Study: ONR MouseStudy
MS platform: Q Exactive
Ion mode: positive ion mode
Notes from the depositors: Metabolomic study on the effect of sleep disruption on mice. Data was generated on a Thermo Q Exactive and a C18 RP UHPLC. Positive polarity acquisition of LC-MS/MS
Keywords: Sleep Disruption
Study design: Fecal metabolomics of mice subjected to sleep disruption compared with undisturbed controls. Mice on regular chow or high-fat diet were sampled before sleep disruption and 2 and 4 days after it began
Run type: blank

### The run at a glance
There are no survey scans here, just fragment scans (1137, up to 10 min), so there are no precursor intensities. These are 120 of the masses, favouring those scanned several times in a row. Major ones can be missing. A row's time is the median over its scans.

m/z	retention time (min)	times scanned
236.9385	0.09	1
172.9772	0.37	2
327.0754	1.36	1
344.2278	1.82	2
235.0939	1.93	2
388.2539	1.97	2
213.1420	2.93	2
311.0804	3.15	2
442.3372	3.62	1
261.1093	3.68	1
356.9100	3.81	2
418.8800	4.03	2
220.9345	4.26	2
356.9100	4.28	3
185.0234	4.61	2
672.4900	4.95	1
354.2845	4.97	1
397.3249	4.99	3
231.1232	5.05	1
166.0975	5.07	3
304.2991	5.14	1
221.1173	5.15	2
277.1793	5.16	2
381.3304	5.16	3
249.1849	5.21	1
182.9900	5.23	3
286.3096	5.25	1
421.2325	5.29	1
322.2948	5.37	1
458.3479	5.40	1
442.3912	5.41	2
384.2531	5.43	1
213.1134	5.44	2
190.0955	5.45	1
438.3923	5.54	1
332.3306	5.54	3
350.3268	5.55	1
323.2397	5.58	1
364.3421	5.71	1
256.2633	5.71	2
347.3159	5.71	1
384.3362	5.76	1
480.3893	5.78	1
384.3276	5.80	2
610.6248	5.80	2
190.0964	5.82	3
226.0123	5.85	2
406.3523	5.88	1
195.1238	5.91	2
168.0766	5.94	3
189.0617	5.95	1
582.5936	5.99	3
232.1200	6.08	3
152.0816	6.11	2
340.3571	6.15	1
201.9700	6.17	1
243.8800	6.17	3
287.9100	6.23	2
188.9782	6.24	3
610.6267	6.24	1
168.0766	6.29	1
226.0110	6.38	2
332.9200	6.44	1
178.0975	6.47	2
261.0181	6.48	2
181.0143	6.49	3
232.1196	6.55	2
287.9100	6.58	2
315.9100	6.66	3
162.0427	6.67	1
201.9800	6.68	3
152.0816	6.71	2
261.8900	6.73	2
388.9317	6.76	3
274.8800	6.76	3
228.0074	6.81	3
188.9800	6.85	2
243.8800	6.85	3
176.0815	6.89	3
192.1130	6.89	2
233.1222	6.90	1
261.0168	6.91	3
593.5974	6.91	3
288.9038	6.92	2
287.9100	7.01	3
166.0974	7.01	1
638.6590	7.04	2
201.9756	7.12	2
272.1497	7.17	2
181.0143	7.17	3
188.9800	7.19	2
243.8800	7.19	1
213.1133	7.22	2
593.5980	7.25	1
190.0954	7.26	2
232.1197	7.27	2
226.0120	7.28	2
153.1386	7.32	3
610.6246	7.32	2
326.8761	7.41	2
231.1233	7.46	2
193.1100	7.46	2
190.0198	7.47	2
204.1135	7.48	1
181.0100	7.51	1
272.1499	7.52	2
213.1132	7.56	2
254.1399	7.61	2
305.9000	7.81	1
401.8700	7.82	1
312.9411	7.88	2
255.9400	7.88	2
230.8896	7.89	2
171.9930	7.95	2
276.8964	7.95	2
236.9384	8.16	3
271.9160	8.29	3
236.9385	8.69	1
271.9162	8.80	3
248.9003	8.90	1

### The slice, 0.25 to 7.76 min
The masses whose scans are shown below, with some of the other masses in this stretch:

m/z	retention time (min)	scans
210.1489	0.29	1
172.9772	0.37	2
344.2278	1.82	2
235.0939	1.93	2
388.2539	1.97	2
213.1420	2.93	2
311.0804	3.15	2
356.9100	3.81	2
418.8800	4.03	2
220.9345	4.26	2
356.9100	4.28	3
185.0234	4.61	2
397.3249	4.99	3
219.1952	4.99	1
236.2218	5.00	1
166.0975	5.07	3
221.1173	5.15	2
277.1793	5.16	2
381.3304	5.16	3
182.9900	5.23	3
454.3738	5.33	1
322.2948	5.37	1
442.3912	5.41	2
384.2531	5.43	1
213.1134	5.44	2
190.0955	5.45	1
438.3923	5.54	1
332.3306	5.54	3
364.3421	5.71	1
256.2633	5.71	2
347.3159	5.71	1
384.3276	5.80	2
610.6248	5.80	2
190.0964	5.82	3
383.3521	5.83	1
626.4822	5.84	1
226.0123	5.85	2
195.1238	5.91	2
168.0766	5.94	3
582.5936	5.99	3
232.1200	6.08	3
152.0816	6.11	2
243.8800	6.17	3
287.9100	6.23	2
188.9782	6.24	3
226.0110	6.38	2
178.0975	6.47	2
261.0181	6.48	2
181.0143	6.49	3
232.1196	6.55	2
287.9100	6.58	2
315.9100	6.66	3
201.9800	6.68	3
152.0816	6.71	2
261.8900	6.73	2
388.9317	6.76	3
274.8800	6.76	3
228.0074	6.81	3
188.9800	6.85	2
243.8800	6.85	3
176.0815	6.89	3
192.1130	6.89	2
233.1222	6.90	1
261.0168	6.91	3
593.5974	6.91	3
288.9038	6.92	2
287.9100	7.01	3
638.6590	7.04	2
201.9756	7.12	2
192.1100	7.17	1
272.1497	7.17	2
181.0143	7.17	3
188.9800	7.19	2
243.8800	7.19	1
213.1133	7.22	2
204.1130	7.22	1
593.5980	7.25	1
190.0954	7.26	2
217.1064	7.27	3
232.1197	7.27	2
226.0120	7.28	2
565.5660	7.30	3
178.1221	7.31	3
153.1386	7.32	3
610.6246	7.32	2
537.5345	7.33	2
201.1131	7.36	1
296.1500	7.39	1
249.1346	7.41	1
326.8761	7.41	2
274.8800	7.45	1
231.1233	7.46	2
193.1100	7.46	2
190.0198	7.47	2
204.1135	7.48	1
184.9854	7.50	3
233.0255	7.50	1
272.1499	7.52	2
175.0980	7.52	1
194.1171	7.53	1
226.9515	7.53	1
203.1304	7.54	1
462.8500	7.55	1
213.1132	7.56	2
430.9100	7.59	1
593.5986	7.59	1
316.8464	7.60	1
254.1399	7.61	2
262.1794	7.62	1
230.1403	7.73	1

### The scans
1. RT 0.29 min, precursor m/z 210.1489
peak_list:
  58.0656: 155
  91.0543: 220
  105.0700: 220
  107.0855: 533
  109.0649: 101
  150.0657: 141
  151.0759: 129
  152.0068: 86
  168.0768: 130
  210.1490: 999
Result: Composition C12H20NO2+; not identified further.
Assigned peaks:
210.1490: precursor
151.0759: C9H11O2+
109.0649: C7H9O+
107.0855: C8H11+
105.0700: C8H9+
91.0543: C7H7+
58.0656: C3H8N+

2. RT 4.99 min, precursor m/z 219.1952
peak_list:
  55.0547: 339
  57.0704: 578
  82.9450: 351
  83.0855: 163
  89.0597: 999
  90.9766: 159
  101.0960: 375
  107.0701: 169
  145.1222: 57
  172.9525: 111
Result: Composition C12H27O3+; not identified further. Class: Organooxygen compounds.
Assigned peaks:
145.1222: C8H17O2+
107.0701: C4H11O3+
101.0960: C6H13O+
83.0855: C6H11+
57.0704: C4H9+
55.0547: C4H7+

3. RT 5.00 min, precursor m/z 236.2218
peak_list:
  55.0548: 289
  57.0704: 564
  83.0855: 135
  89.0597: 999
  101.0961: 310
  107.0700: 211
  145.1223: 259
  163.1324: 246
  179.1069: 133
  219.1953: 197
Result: Likely 1-[2-(2-butoxyethoxy)ethoxy]butane, CCCCOCCOCCOCCCC (C12H26O3, [M+NH4]+). Class: Organooxygen compounds.
Assigned peaks:
219.1953: C12H27O3+
163.1324: C8H19O3+ (piece *OCCOCCOCCCC)
107.0700: C4H11O3+
101.0961: C6H13O+ (piece *CCOCCCC)
83.0855: C6H11+
57.0704: C4H9+ (piece *CCCC)
55.0548: C4H7+
Possible structures for C12H26O3 [M+NH4]+ (probability):
1-[2-(2-butoxyethoxy)ethoxy]butane, CCCCOCCOCCOCCCC: 0.75
none of these: 0.25

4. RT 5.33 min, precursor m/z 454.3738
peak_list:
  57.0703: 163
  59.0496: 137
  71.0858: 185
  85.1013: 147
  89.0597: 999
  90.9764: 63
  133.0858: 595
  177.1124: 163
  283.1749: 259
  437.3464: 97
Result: Likely formula C23H48O7 ([M+NH4]+, ion C23H52NO7+). Class: Organooxygen compounds.
Assigned peaks:
437.3464: C23H49O7+
283.1749: C12H27O7+
177.1124: C8H17O4+
133.0858: C6H13O3+
89.0597: C4H9O2+
85.1013: C6H13+
71.0858: C5H11+
59.0496: C3H7O+
57.0703: C4H9+
Possible structures for C23H48O7 [M+NH4]+ (probability):
CCCCCCCCCCCOCCOCCOCCOCCOCCOCCO: 0.13
CCCCCCCCCC(C)OCCOCCOCCOCCOCCOCCO (in silico): 0.11
CCCCCCC(CCCC)OCCOCCOCCOCCOCCOCCO: 0.03
CCCCCCCCC(CC)OCCOCCOCCOCCOCCOCCO (in silico): 0.03
none of these: 0.70

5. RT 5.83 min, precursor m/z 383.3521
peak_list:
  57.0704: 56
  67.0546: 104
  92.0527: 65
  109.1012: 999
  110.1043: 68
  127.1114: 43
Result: Likely formula C24H46O3 ([M+H]+, ion C24H47O3+). Class: Fatty Acyls.
Assigned peaks:
127.1114: C8H15O+
109.1012: C8H13+
67.0546: C5H7+
57.0704: C4H9+

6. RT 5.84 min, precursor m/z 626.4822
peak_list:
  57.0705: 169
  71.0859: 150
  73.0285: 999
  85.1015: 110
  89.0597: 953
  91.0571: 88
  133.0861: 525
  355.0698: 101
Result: Best ion formula, uncertain: C32H68NO10+.
Assigned peaks:
133.0861: C6H13O3+
89.0597: C4H9O2+
85.1015: C6H13+
73.0285: C3H5O2+
71.0859: C5H11+
57.0705: C4H9+
Possible structures for C32H64O10 [M+NH4]+ (probability):
CCCCCCCCCCCCCCCC(=O)OCCOCCOCCOCCOCCOCCOCCOCCO: 0.08
CCCCCCCCCCCCCOCCOCCOCCOCCOCCOCCOCCOCCC(=O)OCC: 0.05
none of these: 0.87

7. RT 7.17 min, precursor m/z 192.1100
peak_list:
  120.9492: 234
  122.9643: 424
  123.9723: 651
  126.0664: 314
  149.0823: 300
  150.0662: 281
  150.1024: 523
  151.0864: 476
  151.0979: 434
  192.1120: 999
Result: Not annotated.

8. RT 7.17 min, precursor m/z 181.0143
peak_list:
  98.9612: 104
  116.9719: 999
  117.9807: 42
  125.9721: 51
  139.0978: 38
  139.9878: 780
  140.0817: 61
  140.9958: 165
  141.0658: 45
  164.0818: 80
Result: Reads as inorganic or metal-containing ion.

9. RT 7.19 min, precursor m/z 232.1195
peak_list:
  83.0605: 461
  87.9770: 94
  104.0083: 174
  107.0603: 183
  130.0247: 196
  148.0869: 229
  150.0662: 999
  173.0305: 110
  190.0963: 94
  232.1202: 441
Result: Likely formula C11H13N5O ([M+H]+, ion C11H14N5O+).
Assigned peaks:
232.1202: precursor
190.0963: C10H12N3O+
150.0662: C7H8N3O+
148.0869: C8H10N3+
107.0603: C6H7N2+
83.0605: C4H7N2+

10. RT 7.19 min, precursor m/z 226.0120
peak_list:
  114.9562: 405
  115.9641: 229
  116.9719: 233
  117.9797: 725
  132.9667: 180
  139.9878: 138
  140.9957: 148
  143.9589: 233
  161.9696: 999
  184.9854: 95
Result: Reads as inorganic or metal-containing ion.

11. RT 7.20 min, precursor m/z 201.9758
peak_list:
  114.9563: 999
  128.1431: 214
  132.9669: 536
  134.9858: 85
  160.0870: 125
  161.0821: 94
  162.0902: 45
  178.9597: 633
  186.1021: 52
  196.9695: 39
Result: Reads as inorganic or metal-containing ion.

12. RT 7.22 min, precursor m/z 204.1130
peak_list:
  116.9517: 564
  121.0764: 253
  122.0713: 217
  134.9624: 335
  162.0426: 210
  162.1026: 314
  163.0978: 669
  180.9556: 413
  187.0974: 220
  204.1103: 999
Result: Losses from the precursor: C2H2O to 162.1026.

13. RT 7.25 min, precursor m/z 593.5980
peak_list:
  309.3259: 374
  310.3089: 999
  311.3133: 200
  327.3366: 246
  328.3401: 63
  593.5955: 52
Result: Likely CCCCCCCCCCCCCCCCCC(=O)NCCNC(=O)CCCCCCCCCCCCCCCCC or a close isomer (C38H76N2O2, [M+H]+). Class: Fatty Acyls.
Assigned peaks:
593.5955: precursor
327.3366: C20H43N2O+
310.3089: C20H40NO+
309.3259: C20H41N2+

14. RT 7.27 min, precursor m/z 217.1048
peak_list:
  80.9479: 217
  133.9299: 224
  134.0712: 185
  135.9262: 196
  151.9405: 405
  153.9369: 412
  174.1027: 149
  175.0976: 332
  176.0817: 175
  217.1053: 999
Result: No confident match or formula.

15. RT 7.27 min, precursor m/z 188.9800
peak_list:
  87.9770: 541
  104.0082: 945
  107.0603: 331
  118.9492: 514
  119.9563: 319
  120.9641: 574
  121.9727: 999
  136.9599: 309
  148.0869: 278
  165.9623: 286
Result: Reads as inorganic or metal-containing ion. This scan alone may not settle the call.

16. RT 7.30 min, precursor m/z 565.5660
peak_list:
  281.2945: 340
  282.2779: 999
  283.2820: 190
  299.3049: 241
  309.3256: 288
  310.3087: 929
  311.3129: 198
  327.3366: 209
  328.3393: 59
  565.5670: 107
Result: Likely N-[2-(hexadecanoylamino)ethyl]octadecanamide, CCCCCCCCCCCCCCCCCC(=O)NCCNC(=O)CCCCCCCCCCCCCCC or a close isomer (C36H72N2O2, [M+H]+). Class: Fatty Acyls.
Assigned peaks:
565.5670: precursor
327.3366: C20H43N2O+
310.3087: C20H40NO+
309.3256: C20H41N2+
299.3049: C18H39N2O+
282.2779: C18H36NO+
281.2945: C18H37N2+

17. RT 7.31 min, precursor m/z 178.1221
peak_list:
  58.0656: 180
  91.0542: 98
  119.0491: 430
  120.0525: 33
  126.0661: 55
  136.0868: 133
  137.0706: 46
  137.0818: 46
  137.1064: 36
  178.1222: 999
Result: Best ion formula, uncertain: C11H16NO+. The call may need more than this one scan.
Assigned peaks:
178.1222: precursor
119.0491: C8H7O+
91.0542: C7H7+
58.0656: C3H8N+

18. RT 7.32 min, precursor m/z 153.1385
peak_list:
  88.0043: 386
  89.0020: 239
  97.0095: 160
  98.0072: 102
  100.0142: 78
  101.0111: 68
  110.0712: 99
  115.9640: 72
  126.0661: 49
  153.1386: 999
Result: Best ion formula, uncertain: C9H17N2+. The call may need more than this one scan.

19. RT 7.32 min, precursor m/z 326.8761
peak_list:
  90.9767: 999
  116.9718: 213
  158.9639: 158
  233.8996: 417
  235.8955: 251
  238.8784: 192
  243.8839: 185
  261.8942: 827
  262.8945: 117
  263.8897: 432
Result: Reads as inorganic or metal-containing ion.

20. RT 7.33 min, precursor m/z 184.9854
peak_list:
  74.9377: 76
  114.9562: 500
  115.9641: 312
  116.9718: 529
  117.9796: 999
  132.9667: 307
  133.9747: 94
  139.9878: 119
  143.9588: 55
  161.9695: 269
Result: Reads as inorganic or metal-containing ion.

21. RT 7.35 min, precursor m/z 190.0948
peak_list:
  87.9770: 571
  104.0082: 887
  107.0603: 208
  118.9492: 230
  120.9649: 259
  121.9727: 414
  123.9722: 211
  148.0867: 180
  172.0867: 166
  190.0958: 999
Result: Small ions: 107.0603 C6H7N2+.

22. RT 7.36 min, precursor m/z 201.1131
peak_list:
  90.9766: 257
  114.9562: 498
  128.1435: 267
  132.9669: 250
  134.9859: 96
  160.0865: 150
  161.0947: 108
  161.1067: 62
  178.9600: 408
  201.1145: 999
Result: Best ion formula, uncertain: C11H13N4+. The call may need more than this one scan. Much of the strong signal is not assigned to this ion.

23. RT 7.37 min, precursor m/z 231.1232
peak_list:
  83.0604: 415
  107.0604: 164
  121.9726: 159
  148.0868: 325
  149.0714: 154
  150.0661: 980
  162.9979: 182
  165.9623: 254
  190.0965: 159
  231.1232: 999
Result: Best ion formula, uncertain: C12H15N4O+. The call may need more than this one scan.
Assigned peaks:
231.1232: precursor
190.0965: C10H12N3O+
150.0661: C7H8N3O+
149.0714: C8H9N2O+
148.0868: C8H10N3+
107.0604: C6H7N2+
83.0604: C4H7N2+

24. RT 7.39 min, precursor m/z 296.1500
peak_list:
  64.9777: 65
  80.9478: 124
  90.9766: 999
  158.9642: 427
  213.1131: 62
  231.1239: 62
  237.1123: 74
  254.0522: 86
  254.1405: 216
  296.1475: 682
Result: Losses from the precursor: C2H2O to 254.1405.

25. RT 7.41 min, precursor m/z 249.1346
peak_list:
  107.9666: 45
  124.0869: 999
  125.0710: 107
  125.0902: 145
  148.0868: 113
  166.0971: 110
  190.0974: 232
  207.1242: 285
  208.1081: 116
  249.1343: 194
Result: Losses from the precursor: C2H2O to 207.1242. Ranked ion formulas (unconfirmed): C12H17N4O2+ 0.40. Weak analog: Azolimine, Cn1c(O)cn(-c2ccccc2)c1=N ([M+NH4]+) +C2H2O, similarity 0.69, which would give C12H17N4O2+.

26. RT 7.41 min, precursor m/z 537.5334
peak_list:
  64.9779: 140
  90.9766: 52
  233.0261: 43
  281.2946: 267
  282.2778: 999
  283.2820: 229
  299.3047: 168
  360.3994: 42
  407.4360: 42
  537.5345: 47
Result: [M+H]+ of C34H68N2O2; a weak lead is N-[2-(hexadecanoylamino)ethyl]hexadecanamide, CCCCCCCCCCCCCCCC(=O)NCCNC(=O)CCCCCCCCCCCCCCC or something close to it. Class: Fatty Acyls. This scan alone may not settle the call.
Assigned peaks:
537.5345: precursor
407.4360: C27H55N2+
299.3047: C18H39N2O+
282.2778: C18H36NO+
281.2946: C18H37N2+

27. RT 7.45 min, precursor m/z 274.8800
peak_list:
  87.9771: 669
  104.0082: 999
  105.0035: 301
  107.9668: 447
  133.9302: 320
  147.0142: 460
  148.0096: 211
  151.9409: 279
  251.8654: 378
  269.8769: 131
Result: Reads as inorganic or metal-containing ion.

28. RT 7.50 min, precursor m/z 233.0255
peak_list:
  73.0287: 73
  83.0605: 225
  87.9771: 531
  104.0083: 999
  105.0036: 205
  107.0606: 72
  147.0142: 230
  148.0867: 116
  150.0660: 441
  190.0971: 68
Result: Small ions: 73.0287 C3H5O2+.

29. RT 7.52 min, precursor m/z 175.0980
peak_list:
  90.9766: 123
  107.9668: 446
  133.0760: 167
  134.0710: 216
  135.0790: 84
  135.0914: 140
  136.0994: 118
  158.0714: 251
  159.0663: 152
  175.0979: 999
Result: Best ion formula, uncertain: C9H11N4+.
Assigned peaks:
175.0979: precursor
159.0663: C8H7N4+
158.0714: C9H8N3+
135.0914: C8H11N2+
135.0790: C7H9N3+•
134.0710: C7H8N3+
133.0760: C8H9N2+

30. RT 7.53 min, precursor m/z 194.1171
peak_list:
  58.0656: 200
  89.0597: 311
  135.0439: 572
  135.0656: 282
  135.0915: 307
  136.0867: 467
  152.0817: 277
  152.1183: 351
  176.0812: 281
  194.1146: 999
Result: Losses from the precursor: C3H9N to 135.0439. Small ions: 135.0915 C8H11N2+, 89.0597 C4H9O2+, 58.0656 C3H8N+.

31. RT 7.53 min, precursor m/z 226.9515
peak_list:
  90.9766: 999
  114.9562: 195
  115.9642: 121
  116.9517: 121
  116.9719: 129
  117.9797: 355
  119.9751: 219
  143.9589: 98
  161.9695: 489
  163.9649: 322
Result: Reads as salt cluster ion.

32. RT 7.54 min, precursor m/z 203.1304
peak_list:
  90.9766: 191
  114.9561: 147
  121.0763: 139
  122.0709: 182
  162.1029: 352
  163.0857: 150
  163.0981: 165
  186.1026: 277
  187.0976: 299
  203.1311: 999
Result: Small ions: 122.0709 C6H8N3+.

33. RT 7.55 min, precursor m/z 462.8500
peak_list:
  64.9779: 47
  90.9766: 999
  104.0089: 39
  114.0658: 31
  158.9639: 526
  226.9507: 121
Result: Reads as salt cluster ion (C4H8O10Cl2Na6K+).

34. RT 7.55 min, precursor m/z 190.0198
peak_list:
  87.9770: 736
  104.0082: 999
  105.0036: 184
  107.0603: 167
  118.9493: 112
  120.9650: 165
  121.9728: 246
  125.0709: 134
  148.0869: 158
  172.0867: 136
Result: Not annotated.

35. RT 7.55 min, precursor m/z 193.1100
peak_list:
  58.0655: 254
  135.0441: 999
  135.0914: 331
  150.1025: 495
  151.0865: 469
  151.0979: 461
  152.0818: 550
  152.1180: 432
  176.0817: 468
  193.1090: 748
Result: Small ions: 135.0914 C8H11N2+, 58.0655 C3H8N+.

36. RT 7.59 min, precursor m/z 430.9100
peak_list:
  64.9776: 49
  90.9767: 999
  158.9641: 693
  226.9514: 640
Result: Reads as salt cluster ion.

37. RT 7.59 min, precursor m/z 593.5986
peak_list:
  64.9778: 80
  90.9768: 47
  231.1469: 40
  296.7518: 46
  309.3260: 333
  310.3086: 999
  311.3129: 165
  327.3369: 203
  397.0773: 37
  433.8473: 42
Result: Likely CCCCCCCCCCCCCCCCCC(=O)NCCNC(=O)CCCCCCCCCCCCCCCCC or a close isomer (C38H76N2O2, [M+H]+). Class: Fatty Acyls.
Assigned peaks:
327.3369: C20H43N2O+
310.3086: C20H40NO+
309.3260: C20H41N2+

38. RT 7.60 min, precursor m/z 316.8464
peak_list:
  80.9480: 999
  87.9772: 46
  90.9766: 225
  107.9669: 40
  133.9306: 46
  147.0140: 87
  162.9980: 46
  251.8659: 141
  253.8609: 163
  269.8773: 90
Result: Reads as inorganic or metal-containing ion.

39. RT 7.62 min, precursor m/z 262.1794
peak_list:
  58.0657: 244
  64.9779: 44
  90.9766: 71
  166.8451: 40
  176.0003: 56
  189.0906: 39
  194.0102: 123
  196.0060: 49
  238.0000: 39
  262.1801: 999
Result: Composition C16H24NO2+; not identified further. This scan alone may not settle the call.

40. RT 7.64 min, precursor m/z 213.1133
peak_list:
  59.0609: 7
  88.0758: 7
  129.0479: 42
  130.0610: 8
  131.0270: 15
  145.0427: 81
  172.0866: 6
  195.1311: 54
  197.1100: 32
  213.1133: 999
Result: Best ion formula, uncertain: C12H13N4+. This ion alone may not settle the call.

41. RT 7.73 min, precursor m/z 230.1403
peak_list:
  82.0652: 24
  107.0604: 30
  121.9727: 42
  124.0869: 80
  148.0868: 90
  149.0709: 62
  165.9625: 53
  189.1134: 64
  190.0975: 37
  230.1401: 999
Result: Composition C12H16N5+; not identified further. Class: Diazines.
Assigned peaks:
230.1401: precursor
189.1134: C10H13N4+
148.0868: C8H10N3+
124.0869: C6H10N3+
107.0604: C6H7N2+
82.0652: C5H8N+

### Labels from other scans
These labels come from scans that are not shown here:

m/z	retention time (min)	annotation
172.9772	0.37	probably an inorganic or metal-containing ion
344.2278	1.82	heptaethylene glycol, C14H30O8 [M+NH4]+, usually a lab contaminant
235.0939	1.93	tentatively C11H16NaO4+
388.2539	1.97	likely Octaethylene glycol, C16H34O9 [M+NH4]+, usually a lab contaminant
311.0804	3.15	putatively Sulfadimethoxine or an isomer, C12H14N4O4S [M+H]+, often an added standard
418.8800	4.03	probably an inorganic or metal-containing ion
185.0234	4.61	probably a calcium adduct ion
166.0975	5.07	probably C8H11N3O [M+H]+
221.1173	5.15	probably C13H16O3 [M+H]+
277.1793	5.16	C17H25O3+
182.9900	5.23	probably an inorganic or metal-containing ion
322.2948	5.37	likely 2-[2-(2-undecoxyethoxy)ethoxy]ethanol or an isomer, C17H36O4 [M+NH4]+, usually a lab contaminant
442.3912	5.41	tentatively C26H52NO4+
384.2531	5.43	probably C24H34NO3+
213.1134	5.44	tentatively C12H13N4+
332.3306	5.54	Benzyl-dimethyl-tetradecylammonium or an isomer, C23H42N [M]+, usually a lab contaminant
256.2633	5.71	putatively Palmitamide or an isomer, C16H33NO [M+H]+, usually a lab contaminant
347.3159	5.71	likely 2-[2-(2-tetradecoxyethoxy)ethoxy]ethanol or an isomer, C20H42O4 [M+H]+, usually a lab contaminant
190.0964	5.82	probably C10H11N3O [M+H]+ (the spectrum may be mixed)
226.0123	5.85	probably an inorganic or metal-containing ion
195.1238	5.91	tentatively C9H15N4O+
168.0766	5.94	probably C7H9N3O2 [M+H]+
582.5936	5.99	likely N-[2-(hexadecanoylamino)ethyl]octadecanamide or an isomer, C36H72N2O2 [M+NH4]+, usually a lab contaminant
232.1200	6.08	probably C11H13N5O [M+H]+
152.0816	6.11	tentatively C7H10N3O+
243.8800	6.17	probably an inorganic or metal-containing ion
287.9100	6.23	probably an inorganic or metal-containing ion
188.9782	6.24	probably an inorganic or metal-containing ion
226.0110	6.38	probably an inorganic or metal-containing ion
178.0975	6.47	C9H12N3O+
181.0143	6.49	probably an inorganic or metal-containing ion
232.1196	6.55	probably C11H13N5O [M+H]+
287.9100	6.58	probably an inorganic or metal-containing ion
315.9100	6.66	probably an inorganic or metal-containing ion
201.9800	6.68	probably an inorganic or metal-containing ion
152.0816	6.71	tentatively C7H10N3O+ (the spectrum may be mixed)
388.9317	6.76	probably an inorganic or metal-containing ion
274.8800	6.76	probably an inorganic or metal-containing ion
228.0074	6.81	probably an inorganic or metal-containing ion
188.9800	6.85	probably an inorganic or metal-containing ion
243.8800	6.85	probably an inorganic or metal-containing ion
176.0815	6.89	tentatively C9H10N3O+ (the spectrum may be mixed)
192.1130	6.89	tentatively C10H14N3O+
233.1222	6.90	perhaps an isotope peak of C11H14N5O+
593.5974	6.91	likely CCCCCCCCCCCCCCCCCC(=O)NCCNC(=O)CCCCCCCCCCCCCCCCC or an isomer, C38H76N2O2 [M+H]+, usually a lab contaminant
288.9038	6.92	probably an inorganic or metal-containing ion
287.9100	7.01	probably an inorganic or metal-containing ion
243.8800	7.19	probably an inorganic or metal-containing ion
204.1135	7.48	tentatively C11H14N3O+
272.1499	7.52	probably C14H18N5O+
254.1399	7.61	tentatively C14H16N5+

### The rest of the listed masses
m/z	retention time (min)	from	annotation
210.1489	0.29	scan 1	C12H20NO2+
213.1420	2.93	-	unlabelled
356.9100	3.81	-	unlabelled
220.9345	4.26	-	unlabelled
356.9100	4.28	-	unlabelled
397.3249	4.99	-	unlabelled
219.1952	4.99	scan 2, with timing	probably [M+H]+ of the molecule that gives 236.2218 (likely 1-[2-(2-butoxyethoxy)ethoxy]butane), usually a lab contaminant
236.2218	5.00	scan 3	likely 1-[2-(2-butoxyethoxy)ethoxy]butane, C12H26O3 [M+NH4]+, usually a lab contaminant
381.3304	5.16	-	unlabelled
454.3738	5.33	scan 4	probably C23H48O7 [M+NH4]+
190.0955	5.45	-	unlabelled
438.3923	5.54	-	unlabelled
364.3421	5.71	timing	probably [M+NH4]+ of the molecule that gives 347.3159 (likely 2-[2-(2-tetradecoxyethoxy)ethoxy]ethanol or an isomer), usually a lab contaminant
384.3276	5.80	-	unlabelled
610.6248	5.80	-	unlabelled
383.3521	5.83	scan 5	probably C24H46O3 [M+H]+
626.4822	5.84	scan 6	tentatively C32H68NO10+
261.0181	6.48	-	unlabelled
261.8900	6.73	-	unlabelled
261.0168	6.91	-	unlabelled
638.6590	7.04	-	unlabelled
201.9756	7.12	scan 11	probably an inorganic or metal-containing ion
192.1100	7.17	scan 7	unlabelled
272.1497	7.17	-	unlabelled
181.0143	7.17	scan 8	probably an inorganic or metal-containing ion
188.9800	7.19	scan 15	probably an inorganic or metal-containing ion
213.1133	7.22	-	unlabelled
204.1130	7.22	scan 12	unlabelled
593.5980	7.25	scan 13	likely CCCCCCCCCCCCCCCCCC(=O)NCCNC(=O)CCCCCCCCCCCCCCCCC or an isomer, C38H76N2O2 [M+H]+, usually a lab contaminant
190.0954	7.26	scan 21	unlabelled
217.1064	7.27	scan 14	unlabelled
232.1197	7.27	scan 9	probably C11H13N5O [M+H]+
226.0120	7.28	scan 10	probably an inorganic or metal-containing ion
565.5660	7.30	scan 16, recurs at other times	likely N-[2-(hexadecanoylamino)ethyl]octadecanamide or an isomer, C36H72N2O2 [M+H]+, usually a lab contaminant (perhaps background, or a peak's tail)
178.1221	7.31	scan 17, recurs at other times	tentatively C11H16NO+ (perhaps background, or a peak's tail)
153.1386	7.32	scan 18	tentatively C9H17N2+
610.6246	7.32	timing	probably [M+NH4]+ of the molecule that gives 593.5980 (C38H76N2O2), usually a lab contaminant
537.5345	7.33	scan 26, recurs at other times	tentatively N-[2-(hexadecanoylamino)ethyl]hexadecanamide or an isomer, C34H68N2O2 [M+H]+, usually a lab contaminant (perhaps background, or a peak's tail)
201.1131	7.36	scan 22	tentatively C11H13N4+ (the spectrum may be mixed)
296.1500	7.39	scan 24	unlabelled
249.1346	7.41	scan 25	unlabelled
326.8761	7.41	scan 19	probably an inorganic or metal-containing ion
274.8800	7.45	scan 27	probably an inorganic or metal-containing ion
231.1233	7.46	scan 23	tentatively C12H15N4O+
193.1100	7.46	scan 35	unlabelled
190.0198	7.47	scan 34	unlabelled
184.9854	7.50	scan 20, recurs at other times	probably an inorganic or metal-containing ion (perhaps background, or a peak's tail)
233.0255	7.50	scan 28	unlabelled
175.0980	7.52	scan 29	tentatively C9H11N4+
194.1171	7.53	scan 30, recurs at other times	unlabelled (perhaps background, or a peak's tail)
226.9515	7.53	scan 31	probably a salt cluster ion
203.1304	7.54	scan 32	unlabelled
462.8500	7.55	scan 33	probably a salt cluster ion
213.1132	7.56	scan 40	tentatively C12H13N4+
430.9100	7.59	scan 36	probably a salt cluster ion
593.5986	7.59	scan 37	likely CCCCCCCCCCCCCCCCCC(=O)NCCNC(=O)CCCCCCCCCCCCCCCCC or an isomer, C38H76N2O2 [M+H]+, usually a lab contaminant
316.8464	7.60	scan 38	probably an inorganic or metal-containing ion
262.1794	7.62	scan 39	probably C16H24NO2+
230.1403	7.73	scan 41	C12H16N5+

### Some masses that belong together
- At 5.00 min, 2 masses probably come from one molecule, likely 1-[2-(2-butoxyethoxy)ethoxy]butane (C12H26O3), usually a lab contaminant: 236.2218 [M+NH4]+ and 219.1952 [M+H]+.
- At 5.71 min, 2 masses probably come from one molecule, likely 2-[2-(2-tetradecoxyethoxy)ethoxy]ethanol or an isomer (C20H42O4), usually a lab contaminant: 347.3159 [M+H]+ and 364.3421 [M+NH4]+.
- At 7.25 min, 2 masses probably come from one molecule, likely CCCCCCCCCCCCCCCCCC(=O)NCCNC(=O)CCCCCCCCCCCCCCCCC or an isomer (C38H76N2O2), usually a lab contaminant: 593.5980 [M+H]+ and 610.6246 [M+NH4]+.